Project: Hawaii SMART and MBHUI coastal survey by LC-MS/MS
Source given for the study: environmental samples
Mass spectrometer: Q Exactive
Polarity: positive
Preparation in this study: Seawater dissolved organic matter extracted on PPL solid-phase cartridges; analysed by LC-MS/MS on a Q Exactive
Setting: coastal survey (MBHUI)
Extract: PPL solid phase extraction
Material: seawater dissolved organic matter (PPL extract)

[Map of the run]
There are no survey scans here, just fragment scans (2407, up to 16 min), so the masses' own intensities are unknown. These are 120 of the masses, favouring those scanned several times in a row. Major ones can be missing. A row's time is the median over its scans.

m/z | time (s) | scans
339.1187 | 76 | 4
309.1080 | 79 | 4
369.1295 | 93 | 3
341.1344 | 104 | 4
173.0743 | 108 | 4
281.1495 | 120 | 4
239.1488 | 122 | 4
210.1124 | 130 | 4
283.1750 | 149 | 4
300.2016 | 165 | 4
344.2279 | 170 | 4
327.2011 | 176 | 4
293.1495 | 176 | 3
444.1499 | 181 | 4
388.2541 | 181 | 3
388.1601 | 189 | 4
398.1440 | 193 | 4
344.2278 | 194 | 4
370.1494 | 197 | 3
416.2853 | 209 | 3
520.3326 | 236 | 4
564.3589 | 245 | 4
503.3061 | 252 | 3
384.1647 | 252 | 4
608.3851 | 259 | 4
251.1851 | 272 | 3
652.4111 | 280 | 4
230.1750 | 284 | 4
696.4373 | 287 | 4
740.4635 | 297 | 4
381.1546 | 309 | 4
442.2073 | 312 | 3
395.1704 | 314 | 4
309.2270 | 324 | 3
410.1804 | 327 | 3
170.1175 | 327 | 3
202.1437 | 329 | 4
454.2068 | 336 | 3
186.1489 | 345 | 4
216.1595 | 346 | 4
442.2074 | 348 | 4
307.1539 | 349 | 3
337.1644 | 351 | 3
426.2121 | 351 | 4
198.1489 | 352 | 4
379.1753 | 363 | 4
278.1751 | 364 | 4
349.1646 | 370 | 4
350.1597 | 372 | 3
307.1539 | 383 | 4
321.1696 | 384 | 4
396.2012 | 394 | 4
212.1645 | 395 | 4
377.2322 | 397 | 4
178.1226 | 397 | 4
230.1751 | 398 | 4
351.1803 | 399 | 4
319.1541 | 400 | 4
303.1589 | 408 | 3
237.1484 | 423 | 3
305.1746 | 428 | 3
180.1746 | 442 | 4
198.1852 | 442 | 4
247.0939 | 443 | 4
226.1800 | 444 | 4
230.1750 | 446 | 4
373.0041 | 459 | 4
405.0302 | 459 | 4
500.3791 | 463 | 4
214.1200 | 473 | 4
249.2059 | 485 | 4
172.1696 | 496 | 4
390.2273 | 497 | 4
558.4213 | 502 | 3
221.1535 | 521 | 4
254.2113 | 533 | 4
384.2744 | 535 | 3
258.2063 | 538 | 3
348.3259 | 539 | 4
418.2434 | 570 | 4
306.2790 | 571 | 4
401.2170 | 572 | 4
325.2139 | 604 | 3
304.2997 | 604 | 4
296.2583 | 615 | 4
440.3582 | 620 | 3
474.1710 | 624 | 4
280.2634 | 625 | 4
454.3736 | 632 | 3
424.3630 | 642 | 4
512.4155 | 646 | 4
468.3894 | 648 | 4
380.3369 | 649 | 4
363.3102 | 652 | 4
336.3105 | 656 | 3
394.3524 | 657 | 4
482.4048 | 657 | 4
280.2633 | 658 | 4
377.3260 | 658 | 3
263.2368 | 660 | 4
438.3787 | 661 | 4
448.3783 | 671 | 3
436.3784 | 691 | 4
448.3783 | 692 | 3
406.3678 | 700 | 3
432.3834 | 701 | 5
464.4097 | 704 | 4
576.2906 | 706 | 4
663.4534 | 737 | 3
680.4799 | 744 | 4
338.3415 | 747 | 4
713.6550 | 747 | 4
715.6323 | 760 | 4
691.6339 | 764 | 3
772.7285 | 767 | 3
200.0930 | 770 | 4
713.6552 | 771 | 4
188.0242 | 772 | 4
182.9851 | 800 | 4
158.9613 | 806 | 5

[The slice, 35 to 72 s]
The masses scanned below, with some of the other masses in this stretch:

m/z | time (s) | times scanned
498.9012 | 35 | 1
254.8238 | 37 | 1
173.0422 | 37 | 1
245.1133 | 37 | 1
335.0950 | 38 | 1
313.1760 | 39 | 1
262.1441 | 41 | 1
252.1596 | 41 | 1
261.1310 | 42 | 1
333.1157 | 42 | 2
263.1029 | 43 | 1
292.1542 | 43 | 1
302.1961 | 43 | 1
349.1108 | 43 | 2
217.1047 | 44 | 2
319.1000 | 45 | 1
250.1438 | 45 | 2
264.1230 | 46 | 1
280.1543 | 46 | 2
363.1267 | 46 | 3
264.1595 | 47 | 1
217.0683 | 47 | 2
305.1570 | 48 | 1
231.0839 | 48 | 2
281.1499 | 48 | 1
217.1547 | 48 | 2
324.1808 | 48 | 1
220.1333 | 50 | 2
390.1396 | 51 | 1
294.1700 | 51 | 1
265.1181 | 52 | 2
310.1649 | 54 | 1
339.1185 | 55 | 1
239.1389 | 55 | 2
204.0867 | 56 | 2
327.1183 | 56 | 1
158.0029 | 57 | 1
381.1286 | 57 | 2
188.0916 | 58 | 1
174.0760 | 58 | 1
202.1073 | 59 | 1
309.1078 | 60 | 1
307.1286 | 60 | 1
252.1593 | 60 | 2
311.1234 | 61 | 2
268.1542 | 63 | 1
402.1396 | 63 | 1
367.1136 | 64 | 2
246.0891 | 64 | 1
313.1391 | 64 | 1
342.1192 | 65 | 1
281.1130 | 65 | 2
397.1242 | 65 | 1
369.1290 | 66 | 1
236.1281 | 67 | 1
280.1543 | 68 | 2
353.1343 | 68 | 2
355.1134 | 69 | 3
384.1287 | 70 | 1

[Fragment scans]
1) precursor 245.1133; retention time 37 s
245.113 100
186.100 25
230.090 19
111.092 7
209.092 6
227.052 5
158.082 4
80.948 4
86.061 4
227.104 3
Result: [M+H]+ of C10H16N2O5: palythine, COC1C(=N)CC(O)(CO)CC1=NCC(=O)O. Confidence 0.97. Class: Carboxylic acids and derivatives.
Peak assignments: 245.113 precursor | 230.090 C9H14N2O5+• | 227.104 C10H15N2O4+ loss of H2O | 209.092 C10H13N2O3+ loss of 2 H2O | 158.082 C7H12NO3+ loss of C3H5NO2 | 111.092 C6H11N2+ | 86.061 C4H8NO+
Possible structures for C10H16N2O5 [M+H]+ (probability): palythine, COC1C(=N)CC(O)(CO)CC1=NCC(=O)O, p=0.97 | other, p=0.03

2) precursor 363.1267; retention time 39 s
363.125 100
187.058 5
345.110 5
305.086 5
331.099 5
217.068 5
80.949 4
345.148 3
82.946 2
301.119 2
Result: Formula: undetermined. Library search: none.

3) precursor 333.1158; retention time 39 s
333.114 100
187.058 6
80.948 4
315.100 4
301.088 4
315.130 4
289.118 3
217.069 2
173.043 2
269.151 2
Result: Precursor loses C6H10O4 to 187.058. Formula: undetermined. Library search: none.

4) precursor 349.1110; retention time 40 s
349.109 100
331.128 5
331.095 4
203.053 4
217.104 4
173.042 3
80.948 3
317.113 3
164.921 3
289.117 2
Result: Precursor loses C6H10O4 to 203.053. Formula: undetermined. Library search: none.

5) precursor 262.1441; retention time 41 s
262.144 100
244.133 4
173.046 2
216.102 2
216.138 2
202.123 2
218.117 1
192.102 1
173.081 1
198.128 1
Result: Ion formula C15H20NO3+; adduct and structure open. Confidence 1.00.
Peak assignments: 262.144 precursor | 244.133 C15H18NO2+ loss of H2O | 216.138 C14H18NO+ loss of CH2O2 | 216.102 C13H14NO2+ loss of C2H6O | 202.123 C13H16NO+ loss of C2H4O2 | 198.128 C14H16N+ loss of CH2O2 + H2O | 192.102 C11H14NO2+ loss of C4H6O

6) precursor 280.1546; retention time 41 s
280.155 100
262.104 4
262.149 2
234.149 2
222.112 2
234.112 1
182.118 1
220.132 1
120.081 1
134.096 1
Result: Ion formula probably C15H22NO4+. Confidence 0.80.
Peak assignments: 280.155 precursor | 234.149 C14H20NO2+ loss of CH2O2 | 234.112 C13H16NO3+ loss of C2H6O | 222.112 C12H16NO3+ loss of C3H6O | 182.118 C10H16NO2+ loss of C5H6O2 | 134.096 C9H12N+ | 120.081 C8H10N+

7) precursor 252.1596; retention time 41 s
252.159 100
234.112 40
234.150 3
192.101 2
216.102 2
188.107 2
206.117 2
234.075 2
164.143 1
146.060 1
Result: Ion formula probably C14H22NO3+.

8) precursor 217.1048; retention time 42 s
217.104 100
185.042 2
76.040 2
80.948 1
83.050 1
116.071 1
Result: Reads as inorganic or metal-containing ion. A better scan would help confirm this. Confidence 0.78.

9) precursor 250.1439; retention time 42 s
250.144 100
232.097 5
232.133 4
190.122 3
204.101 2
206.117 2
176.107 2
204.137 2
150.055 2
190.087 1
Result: Ion formula C14H20NO3+; adduct and structure open. Confidence 1.00.
Peak assignments: 250.144 precursor | 232.133 C14H18NO2+ loss of H2O | 190.122 C12H16NO+ loss of C2H4O2 | 190.087 C11H12NO2+ loss of C3H8O | 150.055 C8H8NO2+

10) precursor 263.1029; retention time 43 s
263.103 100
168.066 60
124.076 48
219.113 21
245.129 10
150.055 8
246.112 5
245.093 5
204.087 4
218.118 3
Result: Ion formula C13H15N2O4+; adduct and structure open. Confidence 0.94.
Peak assignments: 263.103 precursor | 245.093 C13H13N2O3+ loss of H2O | 219.113 C12H15N2O2+ loss of CO2 | 168.066 C8H10NO3+ loss of C5H5NO | 150.055 C8H8NO2+ | 124.076 C7H10NO+

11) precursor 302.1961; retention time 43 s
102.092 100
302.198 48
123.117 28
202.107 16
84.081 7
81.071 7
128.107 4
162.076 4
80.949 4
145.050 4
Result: Ion C15H28NO5+, likely [M+H]+ of C15H27NO5; structure open. Confidence 0.96.
Peak assignments: 302.198 precursor | 202.107 C9H16NO4+ | 162.076 C6H12NO4+ | 128.107 C7H14NO+ | 123.117 C9H15+ | 102.092 C5H12NO+ | 84.081 C5H10N+ | 81.071 C6H9+

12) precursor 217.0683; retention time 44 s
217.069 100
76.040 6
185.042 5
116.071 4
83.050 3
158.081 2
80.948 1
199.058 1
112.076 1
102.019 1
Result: Ion formula probably C7H14NaO6+. A better scan would help confirm this.

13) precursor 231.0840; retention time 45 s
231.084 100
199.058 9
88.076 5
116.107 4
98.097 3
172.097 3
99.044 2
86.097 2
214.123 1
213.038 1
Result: Precursor loses CH4O to 199.058. Fragments with one fitting formula: 88.076 C4H10NO+. Formula: undetermined. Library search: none.

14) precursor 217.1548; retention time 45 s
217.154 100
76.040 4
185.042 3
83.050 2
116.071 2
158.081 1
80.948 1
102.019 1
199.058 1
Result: Ion formula probably C10H21N2O3+. Confidence 0.51.
Peak assignments: 217.154 precursor | 158.081 C7H12NO3+ loss of C3H9N | 116.071 C5H10NO2+ | 102.019 C3H4NO3+ | 83.050 C5H7O+ | 76.040 C2H6NO2+

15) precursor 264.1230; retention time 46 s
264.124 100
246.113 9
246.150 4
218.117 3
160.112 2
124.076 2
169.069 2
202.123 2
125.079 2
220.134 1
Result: Ion formula C14H18NO4+; adduct and structure open. Confidence 1.00.
Peak assignments: 264.124 precursor | 246.113 C14H16NO3+ loss of H2O | 220.134 C13H18NO2+ loss of CO2 | 202.123 C13H16NO+ loss of CH2O3 | 160.112 C11H14N+ | 124.076 C7H10NO+

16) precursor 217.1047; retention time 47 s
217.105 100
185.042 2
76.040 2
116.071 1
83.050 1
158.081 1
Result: Reads as inorganic or metal-containing ion. A better scan would help confirm this. Confidence 0.78.

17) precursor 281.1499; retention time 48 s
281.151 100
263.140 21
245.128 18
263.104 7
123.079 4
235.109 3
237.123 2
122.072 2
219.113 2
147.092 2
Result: Ion formula C14H21N2O4+; adduct and structure open. Confidence 0.95.
Peak assignments: 281.151 precursor | 263.140 C14H19N2O3+ loss of H2O | 245.128 C14H17N2O2+ loss of 2 H2O | 235.109 C12H15N2O3+ loss of C2H6O | 219.113 C12H15N2O2+ loss of C2H6O2 | 147.092 C9H11N2+

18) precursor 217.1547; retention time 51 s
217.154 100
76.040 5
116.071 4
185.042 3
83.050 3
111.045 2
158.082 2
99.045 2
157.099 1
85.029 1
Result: Ion formula probably C10H21N2O3+. This spectrum alone may not be enough to confirm it. Confidence 0.77.
Peak assignments: 217.154 precursor | 158.082 C7H12NO3+ loss of C3H9N | 116.071 C5H10NO2+ | 111.045 C6H7O2+ | 99.045 C5H7O2+ | 85.029 C4H5O2+ | 83.050 C5H7O+ | 76.040 C2H6NO2+

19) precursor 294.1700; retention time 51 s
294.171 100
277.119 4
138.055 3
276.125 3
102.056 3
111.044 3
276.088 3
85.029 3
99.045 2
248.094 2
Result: Ion formula probably C16H24NO4+. Confidence 0.73.
Peak assignments: 294.171 precursor | 138.055 C7H8NO2+ | 111.044 C6H7O2+ | 102.056 C4H8NO2+ | 99.045 C5H7O2+ | 85.029 C4H5O2+

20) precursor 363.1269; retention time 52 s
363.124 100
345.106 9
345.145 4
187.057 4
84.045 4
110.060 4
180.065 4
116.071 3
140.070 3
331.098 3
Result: Fragments with one fitting formula: 116.071 C5H10NO2+, 110.060 C6H8NO+, 84.045 C4H6NO+. Commonly read as 84.045 (glutamate or glutamine fragment), though other structures fit. Formula: undetermined. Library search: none.

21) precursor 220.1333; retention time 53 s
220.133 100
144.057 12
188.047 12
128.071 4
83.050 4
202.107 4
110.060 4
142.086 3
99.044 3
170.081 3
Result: Ion formula probably C13H18NO2+. Confidence 0.79.
Peak assignments: 220.133 precursor | 144.057 C10H8O+• | 142.086 C7H12NO2+ loss of C6H6 | 128.071 C6H10NO2+ loss of C7H8 | 110.060 C6H8NO+ | 99.044 C5H7O2+ | 83.050 C5H7O+

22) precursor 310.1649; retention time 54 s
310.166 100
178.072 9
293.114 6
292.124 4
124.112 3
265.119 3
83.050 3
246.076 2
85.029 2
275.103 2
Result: Ion formula probably C16H24NO5+. Confidence 0.60.
Peak assignments: 310.166 precursor | 178.072 C6H12NO5+ | 124.112 C8H14N+ | 85.029 C4H5O2+ | 83.050 C5H7O+

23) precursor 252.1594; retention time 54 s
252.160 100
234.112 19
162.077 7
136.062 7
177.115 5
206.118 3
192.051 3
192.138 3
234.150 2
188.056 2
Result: Ion formula probably C14H22NO3+. A better scan would help confirm this.

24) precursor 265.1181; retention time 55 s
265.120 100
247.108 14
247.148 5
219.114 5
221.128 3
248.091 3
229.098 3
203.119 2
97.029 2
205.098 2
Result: Ion formula C13H17N2O4+; adduct and structure open. Confidence 1.00.
Peak assignments: 265.120 precursor | 247.108 C13H15N2O3+ loss of H2O | 229.098 C13H13N2O2+ loss of 2 H2O | 221.128 C12H17N2O2+ loss of CO2 | 219.114 C12H15N2O2+ loss of CH2O2 | 205.098 C11H13N2O2+ loss of C2H4O2 | 203.119 C12H15N2O+ loss of CH2O3 | 97.029 C5H5O2+

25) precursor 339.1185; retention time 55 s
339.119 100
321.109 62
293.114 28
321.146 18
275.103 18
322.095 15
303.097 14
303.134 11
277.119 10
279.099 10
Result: Ion C15H19N2O7+, likely [M+H]+ of C15H18N2O7; structure open. Confidence 0.84.
Peak assignments: 339.119 precursor | 321.109 C15H17N2O6+ loss of H2O | 293.114 C14H17N2O5+ loss of CH2O2 | 279.099 C13H15N2O5+ loss of C2H4O2 | 277.119 C14H17N2O4+ loss of CH2O3 | 275.103 C14H15N2O4+ loss of CH2O2 + H2O

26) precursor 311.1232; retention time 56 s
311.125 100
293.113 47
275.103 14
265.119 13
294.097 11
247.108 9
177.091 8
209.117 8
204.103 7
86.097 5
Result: Ion formula probably C14H19N2O6+. Confidence 0.89.
Peak assignments: 311.125 precursor | 275.103 C14H15N2O4+ loss of 2 H2O | 265.119 C13H17N2O4+ loss of CH2O2 | 247.108 C13H15N2O3+ loss of CH2O2 + H2O | 209.117 C12H17O3+ | 204.103 C12H14NO2+ | 177.091 C11H13O2+ | 86.097 C5H12N+

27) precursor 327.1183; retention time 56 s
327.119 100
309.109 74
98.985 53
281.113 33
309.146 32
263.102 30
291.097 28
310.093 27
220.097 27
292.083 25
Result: Ion formula C14H19N2O7+; adduct and structure open. Confidence 0.92.
Peak assignments: 327.119 precursor | 310.093 C14H16NO7+ loss of NH3 | 309.109 C14H17N2O6+ loss of H2O | 292.083 C14H14NO6+ loss of H2O + NH3 | 220.097 C12H14NO3+

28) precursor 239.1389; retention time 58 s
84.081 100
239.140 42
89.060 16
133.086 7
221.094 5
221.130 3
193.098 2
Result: Ion formula probably C12H19N2O3+. Confidence 0.71.
Peak assignments: 239.140 precursor | 84.081 C5H10N+

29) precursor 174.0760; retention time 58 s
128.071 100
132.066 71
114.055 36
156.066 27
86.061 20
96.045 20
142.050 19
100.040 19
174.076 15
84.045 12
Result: Ion C7H12NO4+, likely [M+H]+ of C7H11NO4; structure open. Confidence 0.97.
Peak assignments: 174.076 precursor | 156.066 C7H10NO3+ loss of H2O | 142.050 C6H8NO3+ loss of CH4O | 132.066 C5H10NO3+ loss of C2H2O | 128.071 C6H10NO2+ loss of CH2O2 | 114.055 C5H8NO2+ loss of C2H4O2 | 100.040 C4H6NO2+ loss of C3H6O2 | 96.045 C5H6NO+ loss of C2H6O3 | 86.061 C4H8NO+ loss of C3H4O3 | 84.045 C4H6NO+ loss of C3H6O3

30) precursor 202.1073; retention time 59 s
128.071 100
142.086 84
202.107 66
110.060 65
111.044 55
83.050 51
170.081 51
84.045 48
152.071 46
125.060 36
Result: Ion formula C9H16NO4+; adduct and structure open. Confidence 1.00.
Peak assignments: 202.107 precursor | 170.081 C8H12NO3+ loss of CH4O | 152.071 C8H10NO2+ | 142.086 C7H12NO2+ loss of C2H4O2 | 128.071 C6H10NO2+ loss of C3H6O2 | 125.060 C7H9O2+ loss of C2H7NO2 | 111.044 C6H7O2+ loss of C3H9NO2 | 110.060 C6H8NO+ loss of C3H8O3 | 84.045 C4H6NO+ | 83.050 C5H7O+

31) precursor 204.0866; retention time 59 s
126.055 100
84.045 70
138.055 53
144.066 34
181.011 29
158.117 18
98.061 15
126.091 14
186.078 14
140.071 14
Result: Ion formula C8H14NO5+; adduct and structure open. Confidence 1.00.
Peak assignments: 144.066 C6H10NO3+ loss of C2H4O2 | 140.071 C7H10NO2+ loss of CH2O2 + H2O | 138.055 C7H8NO2+ | 126.091 C7H12NO+ loss of CH2O4 | 126.055 C6H8NO2+ loss of C2H6O3 | 98.061 C5H8NO+ | 84.045 C4H6NO+

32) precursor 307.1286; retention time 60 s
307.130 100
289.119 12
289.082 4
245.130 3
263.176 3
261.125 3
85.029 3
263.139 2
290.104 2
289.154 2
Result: Ion formula C15H19N2O5+; adduct and structure open. Confidence 1.00.
Peak assignments: 307.130 precursor | 290.104 C15H16NO5+ loss of NH3 | 289.119 C15H17N2O4+ loss of H2O | 263.139 C14H19N2O3+ loss of CO2 | 261.125 C14H17N2O3+ loss of CH2O2 | 245.130 C14H17N2O2+ loss of CH2O3 | 85.029 C4H5O2+

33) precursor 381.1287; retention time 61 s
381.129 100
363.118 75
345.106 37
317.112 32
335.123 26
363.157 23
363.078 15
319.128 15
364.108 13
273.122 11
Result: Ion formula probably C17H21N2O8+. A better scan would help confirm this.

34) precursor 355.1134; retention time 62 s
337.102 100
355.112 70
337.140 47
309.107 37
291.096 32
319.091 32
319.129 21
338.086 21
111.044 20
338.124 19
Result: Ion C15H19N2O8+, likely [M+H]+ of C15H18N2O8; structure open.

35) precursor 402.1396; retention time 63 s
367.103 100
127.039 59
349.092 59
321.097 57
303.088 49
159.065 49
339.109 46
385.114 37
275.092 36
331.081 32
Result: Ion C17H24NO10+, likely [M+NH4]+ of C17H20O10; structure open. Confidence 0.96.
Peak assignments: 385.114 C17H21O10+ loss of NH3 | 367.103 C17H19O9+ loss of H2O + NH3 | 349.092 C17H17O8+ loss of 2 H2O + NH3 | 339.109 C16H19O8+ loss of CH5NO2 | 321.097 C16H17O7+ | 303.088 C16H15O6+ | 275.092 C15H15O5+ | 159.065 C7H11O4+ | 127.039 C6H7O3+

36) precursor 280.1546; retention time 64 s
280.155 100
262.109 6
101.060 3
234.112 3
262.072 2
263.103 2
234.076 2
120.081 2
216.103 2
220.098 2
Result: Ion formula probably C15H22NO4+. Confidence 0.58.
Peak assignments: 280.155 precursor | 220.098 C12H14NO3+ loss of C3H8O | 216.103 C13H14NO2+ | 120.081 C8H10N+ | 101.060 C5H9O2+

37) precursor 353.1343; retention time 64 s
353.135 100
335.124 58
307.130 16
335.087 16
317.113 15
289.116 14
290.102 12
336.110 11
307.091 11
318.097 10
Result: Ion formula probably C16H21N2O7+. Confidence 0.75.
Peak assignments: 353.135 precursor | 335.124 C16H19N2O6+ loss of H2O | 318.097 C16H16NO6+ loss of H2O + NH3 | 307.130 C15H19N2O5+ loss of CH2O2 | 289.116 C12H19NO7+•

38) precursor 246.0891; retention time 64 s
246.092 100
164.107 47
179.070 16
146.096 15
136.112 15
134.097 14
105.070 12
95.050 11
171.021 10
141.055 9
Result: Precursor loses C2H8NO4P to 105.070. Fragments with one fitting formula: 164.107 C10H14NO+, 141.055 C7H9O3+, 136.112 C9H14N+, 134.097 C9H12N+, 105.070 C8H9+, 95.050 C6H7O+. Formula: undetermined. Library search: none.

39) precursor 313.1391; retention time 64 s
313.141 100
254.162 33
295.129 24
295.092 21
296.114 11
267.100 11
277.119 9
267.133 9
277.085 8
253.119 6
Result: Ion formula probably C14H21N2O6+. Confidence 0.61.
Peak assignments: 313.141 precursor | 296.114 C14H18NO6+ loss of NH3 | 295.129 C14H19N2O5+ loss of H2O | 277.119 C14H17N2O4+ loss of 2 H2O | 253.119 C12H17N2O4+ loss of C2H4O2

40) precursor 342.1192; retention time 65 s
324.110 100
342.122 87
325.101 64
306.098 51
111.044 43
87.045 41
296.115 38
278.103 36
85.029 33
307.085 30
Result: Ion C15H20NO8+, likely [M+H]+ of C15H19NO8; structure open. Confidence 0.80.
Peak assignments: 342.122 precursor | 306.098 C15H16NO6+ loss of 2 H2O | 296.115 C14H18NO6+ loss of CH2O2 | 278.103 C14H16NO5+ loss of CH2O2 + H2O | 111.044 C6H7O2+ | 87.045 C4H7O2+ | 85.029 C4H5O2+

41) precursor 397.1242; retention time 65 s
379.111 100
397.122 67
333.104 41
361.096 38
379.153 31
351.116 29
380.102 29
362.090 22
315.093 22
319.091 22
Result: Precursor loses H2O + NH3 to 362.090. Formula: undetermined. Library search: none.

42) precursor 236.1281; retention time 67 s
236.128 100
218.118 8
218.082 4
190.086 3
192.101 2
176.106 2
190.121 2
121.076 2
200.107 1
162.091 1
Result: Ion formula C13H18NO3+; adduct and structure open. A better scan would help confirm this. Confidence 0.97.
Peak assignments: 236.128 precursor | 218.118 C13H16NO2+ loss of H2O | 200.107 C13H14NO+ loss of 2 H2O | 190.086 C11H12NO2+ loss of C2H6O | 162.091 C10H12NO+ loss of C3H6O2

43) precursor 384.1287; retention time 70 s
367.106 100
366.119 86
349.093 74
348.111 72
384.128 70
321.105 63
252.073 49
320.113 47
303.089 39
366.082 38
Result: Precursor loses H2O to 366.119, H2O + NH3 to 349.093, CH2O2 + H2O to 320.113. Formula: undetermined. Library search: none.

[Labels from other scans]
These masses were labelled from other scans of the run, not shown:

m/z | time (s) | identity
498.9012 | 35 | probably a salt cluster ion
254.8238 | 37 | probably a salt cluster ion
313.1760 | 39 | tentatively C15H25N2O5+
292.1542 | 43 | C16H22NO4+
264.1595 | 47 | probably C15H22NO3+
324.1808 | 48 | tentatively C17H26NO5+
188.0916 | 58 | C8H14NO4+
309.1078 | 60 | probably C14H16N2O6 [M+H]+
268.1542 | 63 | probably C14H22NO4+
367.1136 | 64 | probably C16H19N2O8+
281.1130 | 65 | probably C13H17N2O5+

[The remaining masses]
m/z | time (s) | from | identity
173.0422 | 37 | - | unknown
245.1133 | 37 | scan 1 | palythine, C10H16N2O5 [M+H]+
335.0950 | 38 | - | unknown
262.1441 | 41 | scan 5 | C15H20NO3+
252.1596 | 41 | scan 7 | tentatively C14H22NO3+
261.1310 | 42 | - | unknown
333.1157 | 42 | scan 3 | unknown
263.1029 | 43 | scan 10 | C13H15N2O4+
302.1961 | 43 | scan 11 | probably C15H27NO5 [M+H]+
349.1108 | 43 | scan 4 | unknown
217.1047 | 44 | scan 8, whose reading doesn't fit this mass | unknown
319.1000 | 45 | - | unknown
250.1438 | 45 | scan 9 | C14H20NO3+
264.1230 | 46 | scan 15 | C14H18NO4+
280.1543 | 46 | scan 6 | tentatively C15H22NO4+
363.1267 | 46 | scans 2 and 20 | unknown
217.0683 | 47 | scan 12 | tentatively C7H14NaO6+
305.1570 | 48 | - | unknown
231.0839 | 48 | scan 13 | unknown
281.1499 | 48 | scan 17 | C14H21N2O4+
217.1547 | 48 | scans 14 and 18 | tentatively C10H21N2O3+
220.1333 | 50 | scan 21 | tentatively C13H18NO2+
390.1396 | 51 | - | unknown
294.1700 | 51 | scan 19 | tentatively C16H24NO4+
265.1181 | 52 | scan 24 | C13H17N2O4+
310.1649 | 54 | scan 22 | tentatively C16H24NO5+
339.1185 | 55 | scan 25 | probably C15H18N2O7 [M+H]+
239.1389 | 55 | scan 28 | tentatively C12H19N2O3+
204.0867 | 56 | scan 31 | C8H14NO5+
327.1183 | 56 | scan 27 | C14H19N2O7+
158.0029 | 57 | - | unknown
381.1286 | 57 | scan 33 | tentatively C17H21N2O8+
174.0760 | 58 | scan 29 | probably C7H11NO4 [M+H]+
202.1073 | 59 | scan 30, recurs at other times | C9H16NO4+ (perhaps background, or a peak's tail)
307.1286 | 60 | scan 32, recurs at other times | C15H19N2O5+ (perhaps background, or a peak's tail)
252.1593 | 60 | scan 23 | tentatively C14H22NO3+
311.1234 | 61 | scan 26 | tentatively C14H19N2O6+
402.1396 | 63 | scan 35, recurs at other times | probably C17H20O10 [M+NH4]+ (perhaps background, or a peak's tail)
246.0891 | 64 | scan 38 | unknown
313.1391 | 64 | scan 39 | tentatively C14H21N2O6+
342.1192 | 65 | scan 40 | probably C15H19NO8 [M+H]+
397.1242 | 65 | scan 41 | unknown
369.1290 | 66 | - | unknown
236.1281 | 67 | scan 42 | probably C13H18NO3+
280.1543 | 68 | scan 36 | tentatively C15H22NO4+
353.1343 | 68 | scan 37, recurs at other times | tentatively C16H21N2O7+ (perhaps background, or a peak's tail)
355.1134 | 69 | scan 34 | probably C15H18N2O8 [M+H]+
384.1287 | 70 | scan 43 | unknown